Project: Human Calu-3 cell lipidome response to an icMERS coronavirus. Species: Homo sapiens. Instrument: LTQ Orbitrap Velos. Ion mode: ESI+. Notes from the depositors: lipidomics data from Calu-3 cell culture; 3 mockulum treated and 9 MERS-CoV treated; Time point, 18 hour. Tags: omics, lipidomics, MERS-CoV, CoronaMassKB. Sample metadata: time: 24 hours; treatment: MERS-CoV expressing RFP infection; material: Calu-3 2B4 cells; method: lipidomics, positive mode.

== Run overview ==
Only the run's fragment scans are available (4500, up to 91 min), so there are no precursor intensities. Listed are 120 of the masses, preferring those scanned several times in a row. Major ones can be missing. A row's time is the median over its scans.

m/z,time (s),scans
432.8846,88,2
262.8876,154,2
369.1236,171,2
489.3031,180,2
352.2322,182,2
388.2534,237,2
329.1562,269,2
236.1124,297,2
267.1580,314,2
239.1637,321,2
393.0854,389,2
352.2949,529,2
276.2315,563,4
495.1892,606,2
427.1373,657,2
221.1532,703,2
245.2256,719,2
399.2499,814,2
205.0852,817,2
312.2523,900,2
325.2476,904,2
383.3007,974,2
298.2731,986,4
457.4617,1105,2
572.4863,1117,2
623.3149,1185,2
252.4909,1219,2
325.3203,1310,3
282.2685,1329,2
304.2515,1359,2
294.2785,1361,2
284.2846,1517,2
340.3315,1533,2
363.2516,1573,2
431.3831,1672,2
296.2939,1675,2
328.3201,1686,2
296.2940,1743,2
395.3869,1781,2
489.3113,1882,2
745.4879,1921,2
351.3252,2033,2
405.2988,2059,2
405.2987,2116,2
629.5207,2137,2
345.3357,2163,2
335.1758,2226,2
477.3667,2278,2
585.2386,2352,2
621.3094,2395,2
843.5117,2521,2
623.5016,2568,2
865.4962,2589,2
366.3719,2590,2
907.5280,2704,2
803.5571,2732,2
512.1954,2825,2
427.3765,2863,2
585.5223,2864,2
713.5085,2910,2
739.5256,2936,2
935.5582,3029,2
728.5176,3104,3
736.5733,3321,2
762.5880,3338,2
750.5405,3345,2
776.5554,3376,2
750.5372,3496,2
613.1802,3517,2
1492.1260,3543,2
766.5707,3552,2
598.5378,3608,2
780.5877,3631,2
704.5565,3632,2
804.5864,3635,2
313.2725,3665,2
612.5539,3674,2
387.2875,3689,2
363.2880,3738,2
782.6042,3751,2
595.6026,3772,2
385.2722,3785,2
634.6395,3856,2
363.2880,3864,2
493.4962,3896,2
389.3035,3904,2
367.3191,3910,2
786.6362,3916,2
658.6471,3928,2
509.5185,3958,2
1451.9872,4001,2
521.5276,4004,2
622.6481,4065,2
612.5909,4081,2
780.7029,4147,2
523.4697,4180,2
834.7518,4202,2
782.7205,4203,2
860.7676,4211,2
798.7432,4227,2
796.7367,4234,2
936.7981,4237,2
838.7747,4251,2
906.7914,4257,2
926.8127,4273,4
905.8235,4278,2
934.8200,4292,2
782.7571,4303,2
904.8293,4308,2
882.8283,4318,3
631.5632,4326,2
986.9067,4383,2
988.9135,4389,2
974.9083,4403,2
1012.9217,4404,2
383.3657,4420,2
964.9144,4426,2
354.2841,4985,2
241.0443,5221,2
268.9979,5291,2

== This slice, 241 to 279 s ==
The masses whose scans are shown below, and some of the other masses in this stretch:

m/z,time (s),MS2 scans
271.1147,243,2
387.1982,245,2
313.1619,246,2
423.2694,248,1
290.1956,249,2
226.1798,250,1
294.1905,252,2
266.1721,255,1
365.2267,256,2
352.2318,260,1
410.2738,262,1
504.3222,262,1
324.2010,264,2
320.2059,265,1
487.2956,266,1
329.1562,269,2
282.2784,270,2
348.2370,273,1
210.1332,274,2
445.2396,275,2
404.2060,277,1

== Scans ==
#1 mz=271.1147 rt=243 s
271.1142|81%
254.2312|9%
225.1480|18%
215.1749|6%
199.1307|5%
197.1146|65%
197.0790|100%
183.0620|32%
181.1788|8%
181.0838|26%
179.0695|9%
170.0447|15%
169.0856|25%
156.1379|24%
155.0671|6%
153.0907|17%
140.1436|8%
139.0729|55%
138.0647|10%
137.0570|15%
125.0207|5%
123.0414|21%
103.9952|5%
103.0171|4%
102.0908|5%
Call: Precursor loses C2H2O3 to 197.1146, C5H8O4 to 139.0729.

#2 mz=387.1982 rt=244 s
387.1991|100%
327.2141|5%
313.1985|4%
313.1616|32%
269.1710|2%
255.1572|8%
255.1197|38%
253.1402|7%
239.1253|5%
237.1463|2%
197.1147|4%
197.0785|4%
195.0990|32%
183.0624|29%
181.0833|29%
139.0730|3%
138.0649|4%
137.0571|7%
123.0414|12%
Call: Likely formula C17H32O8 ([M+Na]+, ion C17H32NaO8+).
Peak formulas, by exact mass: m/z 123.0414 C5H8NaO2+; m/z 137.0571 C6H10NaO2+; m/z 139.0730 C6H12NaO2+; m/z 181.0833 C8H14NaO3+; m/z 183.0624 C7H12NaO4+; m/z 195.0990 C9H16NaO3+; m/z 197.0785 C8H14NaO4+; m/z 197.1147 C9H18NaO3+; m/z 237.1463 C12H22NaO3+; m/z 239.1253 C11H20NaO4+; m/z 253.1402 C12H22NaO4+; m/z 255.1197 C11H20NaO5+; m/z 255.1572 C12H24NaO4+; m/z 269.1710 C13H26NaO4+; m/z 313.1616 C14H26NaO6+ (loss of C3H6O2); m/z 313.1985 C15H30NaO5+ (loss of C2H2O3); m/z 387.1991 C17H32NaO8+ precursor

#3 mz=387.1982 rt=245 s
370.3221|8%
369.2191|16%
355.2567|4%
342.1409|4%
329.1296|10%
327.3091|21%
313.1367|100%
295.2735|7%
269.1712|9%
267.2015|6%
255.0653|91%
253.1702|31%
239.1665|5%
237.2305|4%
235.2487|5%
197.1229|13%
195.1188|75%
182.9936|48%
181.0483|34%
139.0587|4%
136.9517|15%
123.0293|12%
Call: Best ion formula, uncertain: C17H32NaO8+. A better scan would help confirm this. Much of the strong signal is not assigned to this ion.

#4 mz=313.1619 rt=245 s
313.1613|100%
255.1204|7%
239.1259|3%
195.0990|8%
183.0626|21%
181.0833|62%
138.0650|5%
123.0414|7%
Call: Likely formula C14H26O6 ([M+Na]+, ion C14H26NaO6+).
Peak formulas, by exact mass: m/z 123.0414 C5H8NaO2+; m/z 181.0833 C8H14NaO3+; m/z 183.0626 C7H12NaO4+; m/z 195.0990 C9H16NaO3+; m/z 239.1259 C11H20NaO4+ (loss of C3H6O2); m/z 255.1204 C11H20NaO5+ (loss of C3H6O); m/z 313.1613 C14H26NaO6+ precursor

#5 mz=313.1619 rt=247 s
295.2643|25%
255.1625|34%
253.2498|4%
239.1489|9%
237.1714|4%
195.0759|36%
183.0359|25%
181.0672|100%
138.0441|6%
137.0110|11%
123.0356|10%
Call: Best ion formula, uncertain: C14H26NaO6+. A better scan would help confirm this.

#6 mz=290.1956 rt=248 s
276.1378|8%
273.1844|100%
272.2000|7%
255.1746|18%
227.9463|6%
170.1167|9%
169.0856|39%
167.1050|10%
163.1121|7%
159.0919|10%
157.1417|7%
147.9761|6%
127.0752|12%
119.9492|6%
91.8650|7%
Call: Low-mass fragments fit 127.0752 C7H11O2+.

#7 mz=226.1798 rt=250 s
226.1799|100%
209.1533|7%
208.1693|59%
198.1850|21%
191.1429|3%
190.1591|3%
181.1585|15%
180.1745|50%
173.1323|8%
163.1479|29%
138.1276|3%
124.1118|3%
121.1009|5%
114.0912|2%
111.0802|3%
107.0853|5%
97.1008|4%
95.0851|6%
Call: Ion formula C13H24NO2+; adduct and structure open.
Peak formulas, by exact mass: m/z 95.0851 C7H11+; m/z 97.1008 C7H13+; m/z 107.0853 C8H11+; m/z 111.0802 C7H11O+; m/z 114.0912 C6H12NO+; m/z 121.1009 C9H13+; m/z 124.1118 C8H14N+; m/z 138.1276 C9H16N+ (loss of C4H8O2); m/z 163.1479 C12H19+ (loss of CH5NO2); m/z 173.1323 C13H17+ (loss of 2 H2O + NH3); m/z 180.1745 C12H22N+ (loss of CH2O2); m/z 181.1585 C12H21O+ (loss of CH3NO); m/z 190.1591 C13H20N+ (loss of 2 H2O); m/z 191.1429 C13H19O+ (loss of H2O + NH3); m/z 198.1850 C12H24NO+ (loss of CO); m/z 208.1693 C13H22NO+ (loss of H2O); m/z 209.1533 C13H21O2+ (loss of NH3); m/z 226.1799 C13H24NO2+ precursor

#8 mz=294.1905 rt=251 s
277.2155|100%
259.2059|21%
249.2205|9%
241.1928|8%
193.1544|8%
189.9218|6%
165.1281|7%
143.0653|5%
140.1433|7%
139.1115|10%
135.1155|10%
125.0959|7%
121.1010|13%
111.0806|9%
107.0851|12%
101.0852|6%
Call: Best ion formula, uncertain: C13H28NO6+. Another ion of the same compound would help confirm this.

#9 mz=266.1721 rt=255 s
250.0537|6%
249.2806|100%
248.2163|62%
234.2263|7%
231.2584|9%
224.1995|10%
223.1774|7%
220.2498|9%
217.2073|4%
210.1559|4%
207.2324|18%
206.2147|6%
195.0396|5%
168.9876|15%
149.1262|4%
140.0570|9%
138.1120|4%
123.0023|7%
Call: Best ion formula, uncertain: C13H25NNaO3+. Another ion of the same compound would help confirm this. Much of the strong signal is not assigned to this ion.

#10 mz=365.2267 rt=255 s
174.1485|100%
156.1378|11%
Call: Best ion formula, uncertain: C16H33N2O7+.
Peak formulas, by exact mass: m/z 156.1378 C9H18NO+; m/z 174.1485 C9H20NO2+

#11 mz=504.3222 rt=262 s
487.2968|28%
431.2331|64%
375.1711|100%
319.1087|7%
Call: Best ion formula, uncertain: C29H47NO4P+.
Peak formulas, by exact mass: m/z 319.1087 C17H20O4P+; m/z 375.1711 C21H28O4P+; m/z 431.2331 C25H36O4P+ (loss of C4H11N); m/z 487.2968 C29H44O4P+ (loss of NH3)
Candidates for C29H43O4P [M+NH4]+, with the chance of each: CC(C)(C)c1cc2c(c(C(C)(C)C)c1)OP(=O)(O)Oc1c(cc(C(C)(C)C)cc1C(C)(C)C)C2 0.47; not listed 0.53

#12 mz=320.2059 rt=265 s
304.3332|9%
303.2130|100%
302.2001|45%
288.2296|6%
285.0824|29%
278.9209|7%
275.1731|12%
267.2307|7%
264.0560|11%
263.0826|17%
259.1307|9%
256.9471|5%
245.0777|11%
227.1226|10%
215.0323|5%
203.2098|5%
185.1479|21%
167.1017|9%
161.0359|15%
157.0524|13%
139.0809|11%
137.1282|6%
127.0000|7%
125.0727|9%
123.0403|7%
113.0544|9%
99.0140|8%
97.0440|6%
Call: Best ion formula, uncertain: C15H30NO6+. A better scan would help confirm this. Much of the strong signal is not assigned to this ion.

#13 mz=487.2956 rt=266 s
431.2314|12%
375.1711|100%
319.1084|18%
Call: Tentatively CC(C)(C)c1cc2c(c(C(C)(C)C)c1)OP(=O)(O)Oc1c(cc(C(C)(C)C)cc1C(C)(C)C)C2 (C29H43O4P, [M+H]+).
Peak formulas, by exact mass: m/z 319.1084 C17H20O4P+; m/z 375.1711 C21H28O4P+
Candidates for C29H43O4P [M+H]+, with the chance of each: CC(C)(C)c1cc2c(c(C(C)(C)C)c1)OP(=O)(O)Oc1c(cc(C(C)(C)C)cc1C(C)(C)C)C2 0.52; CC(C)(C)c1ccc2c(C(C)(C)C)c1Cc1c(C(C)(C)C)ccc(c1C(C)(C)C)OP(=O)(O)O2 0.04; COP1(=O)Oc2c(cc(C(C)(C)C)cc2C(C)(C)C)-c2cc(C(C)(C)C)cc(C(C)(C)C)c2O1 0.04; CC(C)(C)c1cc2c(c(C(C)(C)C)c1)Cc1c(cc(C(C)(C)C)cc1C(C)(C)C)OP(=O)(O)O2 0.04; not listed 0.36

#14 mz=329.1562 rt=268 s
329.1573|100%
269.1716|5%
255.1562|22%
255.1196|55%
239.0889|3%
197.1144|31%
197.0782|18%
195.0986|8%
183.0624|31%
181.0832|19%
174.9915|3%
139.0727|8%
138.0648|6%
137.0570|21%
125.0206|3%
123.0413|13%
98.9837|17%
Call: Candidate ion formulas, none certain: C14H26NaO7+, score 0.13. Precursor loses C2H2O3 to 255.1562, C5H8O4 to 197.1144.

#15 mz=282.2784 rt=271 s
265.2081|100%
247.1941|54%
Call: Best ion formula, uncertain: C18H36NO+. Much of the strong signal is not assigned to this ion.

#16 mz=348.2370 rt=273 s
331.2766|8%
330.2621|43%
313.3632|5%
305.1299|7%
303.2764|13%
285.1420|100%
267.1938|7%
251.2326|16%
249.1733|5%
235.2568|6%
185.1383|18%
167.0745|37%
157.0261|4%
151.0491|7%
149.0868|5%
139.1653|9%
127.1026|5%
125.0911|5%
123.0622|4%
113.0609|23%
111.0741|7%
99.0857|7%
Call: Best ion formula, uncertain: C17H34NO6+. A better scan would help confirm this. Much of the strong signal is not assigned to this ion.

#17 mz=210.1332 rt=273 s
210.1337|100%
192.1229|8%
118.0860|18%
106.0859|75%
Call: Tentatively bis-tris, OCCN(CCO)C(CO)(CO)CO or a related isomer (C8H19NO5, [M+H]+).
Peak formulas, by exact mass: m/z 106.0859 C4H12NO2+; m/z 118.0860 C5H12NO2+ (loss of C3H8O3); m/z 192.1229 C8H18NO4+ (loss of H2O); m/z 210.1337 C8H20NO5+ precursor
Candidates for C8H19NO5 [M+H]+, with the chance of each: bis-tris, OCCN(CCO)C(CO)(CO)CO 0.33; not listed 0.67

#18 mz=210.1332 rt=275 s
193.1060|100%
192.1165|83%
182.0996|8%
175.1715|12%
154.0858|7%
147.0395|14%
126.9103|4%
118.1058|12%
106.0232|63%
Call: Ion formula C8H20NO5+; adduct and structure open. A better scan would help confirm this. Much of the strong signal is not assigned to this ion.

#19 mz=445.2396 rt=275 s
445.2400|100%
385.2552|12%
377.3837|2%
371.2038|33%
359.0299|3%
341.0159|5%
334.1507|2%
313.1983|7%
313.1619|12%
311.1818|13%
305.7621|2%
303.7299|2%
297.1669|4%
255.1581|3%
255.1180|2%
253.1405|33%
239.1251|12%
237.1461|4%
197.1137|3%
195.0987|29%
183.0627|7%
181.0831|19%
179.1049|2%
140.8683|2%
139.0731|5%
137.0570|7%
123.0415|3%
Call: Best ion formula, uncertain: C20H38NaO9+.
Peak formulas, by exact mass: m/z 123.0415 C5H8NaO2+; m/z 137.0570 C6H10NaO2+; m/z 139.0731 C6H12NaO2+; m/z 181.0831 C8H14NaO3+; m/z 183.0627 C7H12NaO4+; m/z 195.0987 C9H16NaO3+; m/z 197.1137 C9H18NaO3+; m/z 237.1461 C12H22NaO3+; m/z 239.1251 C11H20NaO4+; m/z 253.1405 C12H22NaO4+; m/z 255.1581 C14H23O4+; m/z 297.1669 C14H26NaO5+; m/z 311.1818 C15H28NaO5+; m/z 313.1619 C14H26NaO6+; m/z 313.1983 C15H30NaO5+; m/z 371.2038 C17H32NaO7+ (loss of C3H6O2); m/z 445.2400 C20H38NaO9+ precursor

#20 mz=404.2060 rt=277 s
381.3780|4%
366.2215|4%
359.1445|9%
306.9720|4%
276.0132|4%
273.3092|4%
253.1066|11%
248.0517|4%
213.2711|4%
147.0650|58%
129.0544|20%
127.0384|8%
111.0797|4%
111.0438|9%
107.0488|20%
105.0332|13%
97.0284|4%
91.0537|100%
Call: Ion formula C22H30NO6+; adduct and structure open.
Peak formulas, by exact mass: m/z 91.0537 C7H7+; m/z 97.0284 C5H5O2+; m/z 105.0332 C7H5O+; m/z 107.0488 C7H7O+; m/z 111.0438 C6H7O2+; m/z 111.0797 C7H11O+; m/z 127.0384 C6H7O3+; m/z 129.0544 C6H9O3+; m/z 147.0650 C6H11O4+; m/z 253.1066 C13H17O5+

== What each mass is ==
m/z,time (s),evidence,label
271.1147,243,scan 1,no label
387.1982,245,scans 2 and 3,probably C17H32O8 [M+Na]+
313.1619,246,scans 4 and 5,probably C14H26O6 [M+Na]+
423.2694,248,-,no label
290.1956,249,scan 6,no label
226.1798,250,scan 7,C13H24NO2+
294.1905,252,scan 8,tentatively C13H28NO6+
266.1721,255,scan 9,tentatively C13H25NNaO3+ (the spectrum may be mixed)
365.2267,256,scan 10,tentatively C16H33N2O7+
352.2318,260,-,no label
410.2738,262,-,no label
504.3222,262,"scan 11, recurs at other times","tentatively C29H47NO4P+ (perhaps background, or a peak's tail)"
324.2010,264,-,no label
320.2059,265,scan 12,tentatively C15H30NO6+ (the spectrum may be mixed)
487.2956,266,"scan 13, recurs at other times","tentatively CC(C)(C)c1cc2c(c(C(C)(C)C)c1)OP(=O)(O)Oc1c(cc(C(C)(C)C)cc1C(C)(C)C)C2, C29H43O4P [M+H]+, usually a lab contaminant (perhaps background, or a peak's tail)"
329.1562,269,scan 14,no label
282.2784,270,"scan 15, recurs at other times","tentatively C18H36NO+ (the spectrum may be mixed) (perhaps background, or a peak's tail)"
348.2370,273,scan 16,tentatively C17H34NO6+ (the spectrum may be mixed)
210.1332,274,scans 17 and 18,"tentatively bis-tris or an isomer, C8H19NO5 [M+H]+, usually a lab contaminant"
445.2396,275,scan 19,tentatively C20H38NaO9+
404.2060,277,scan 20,C22H30NO6+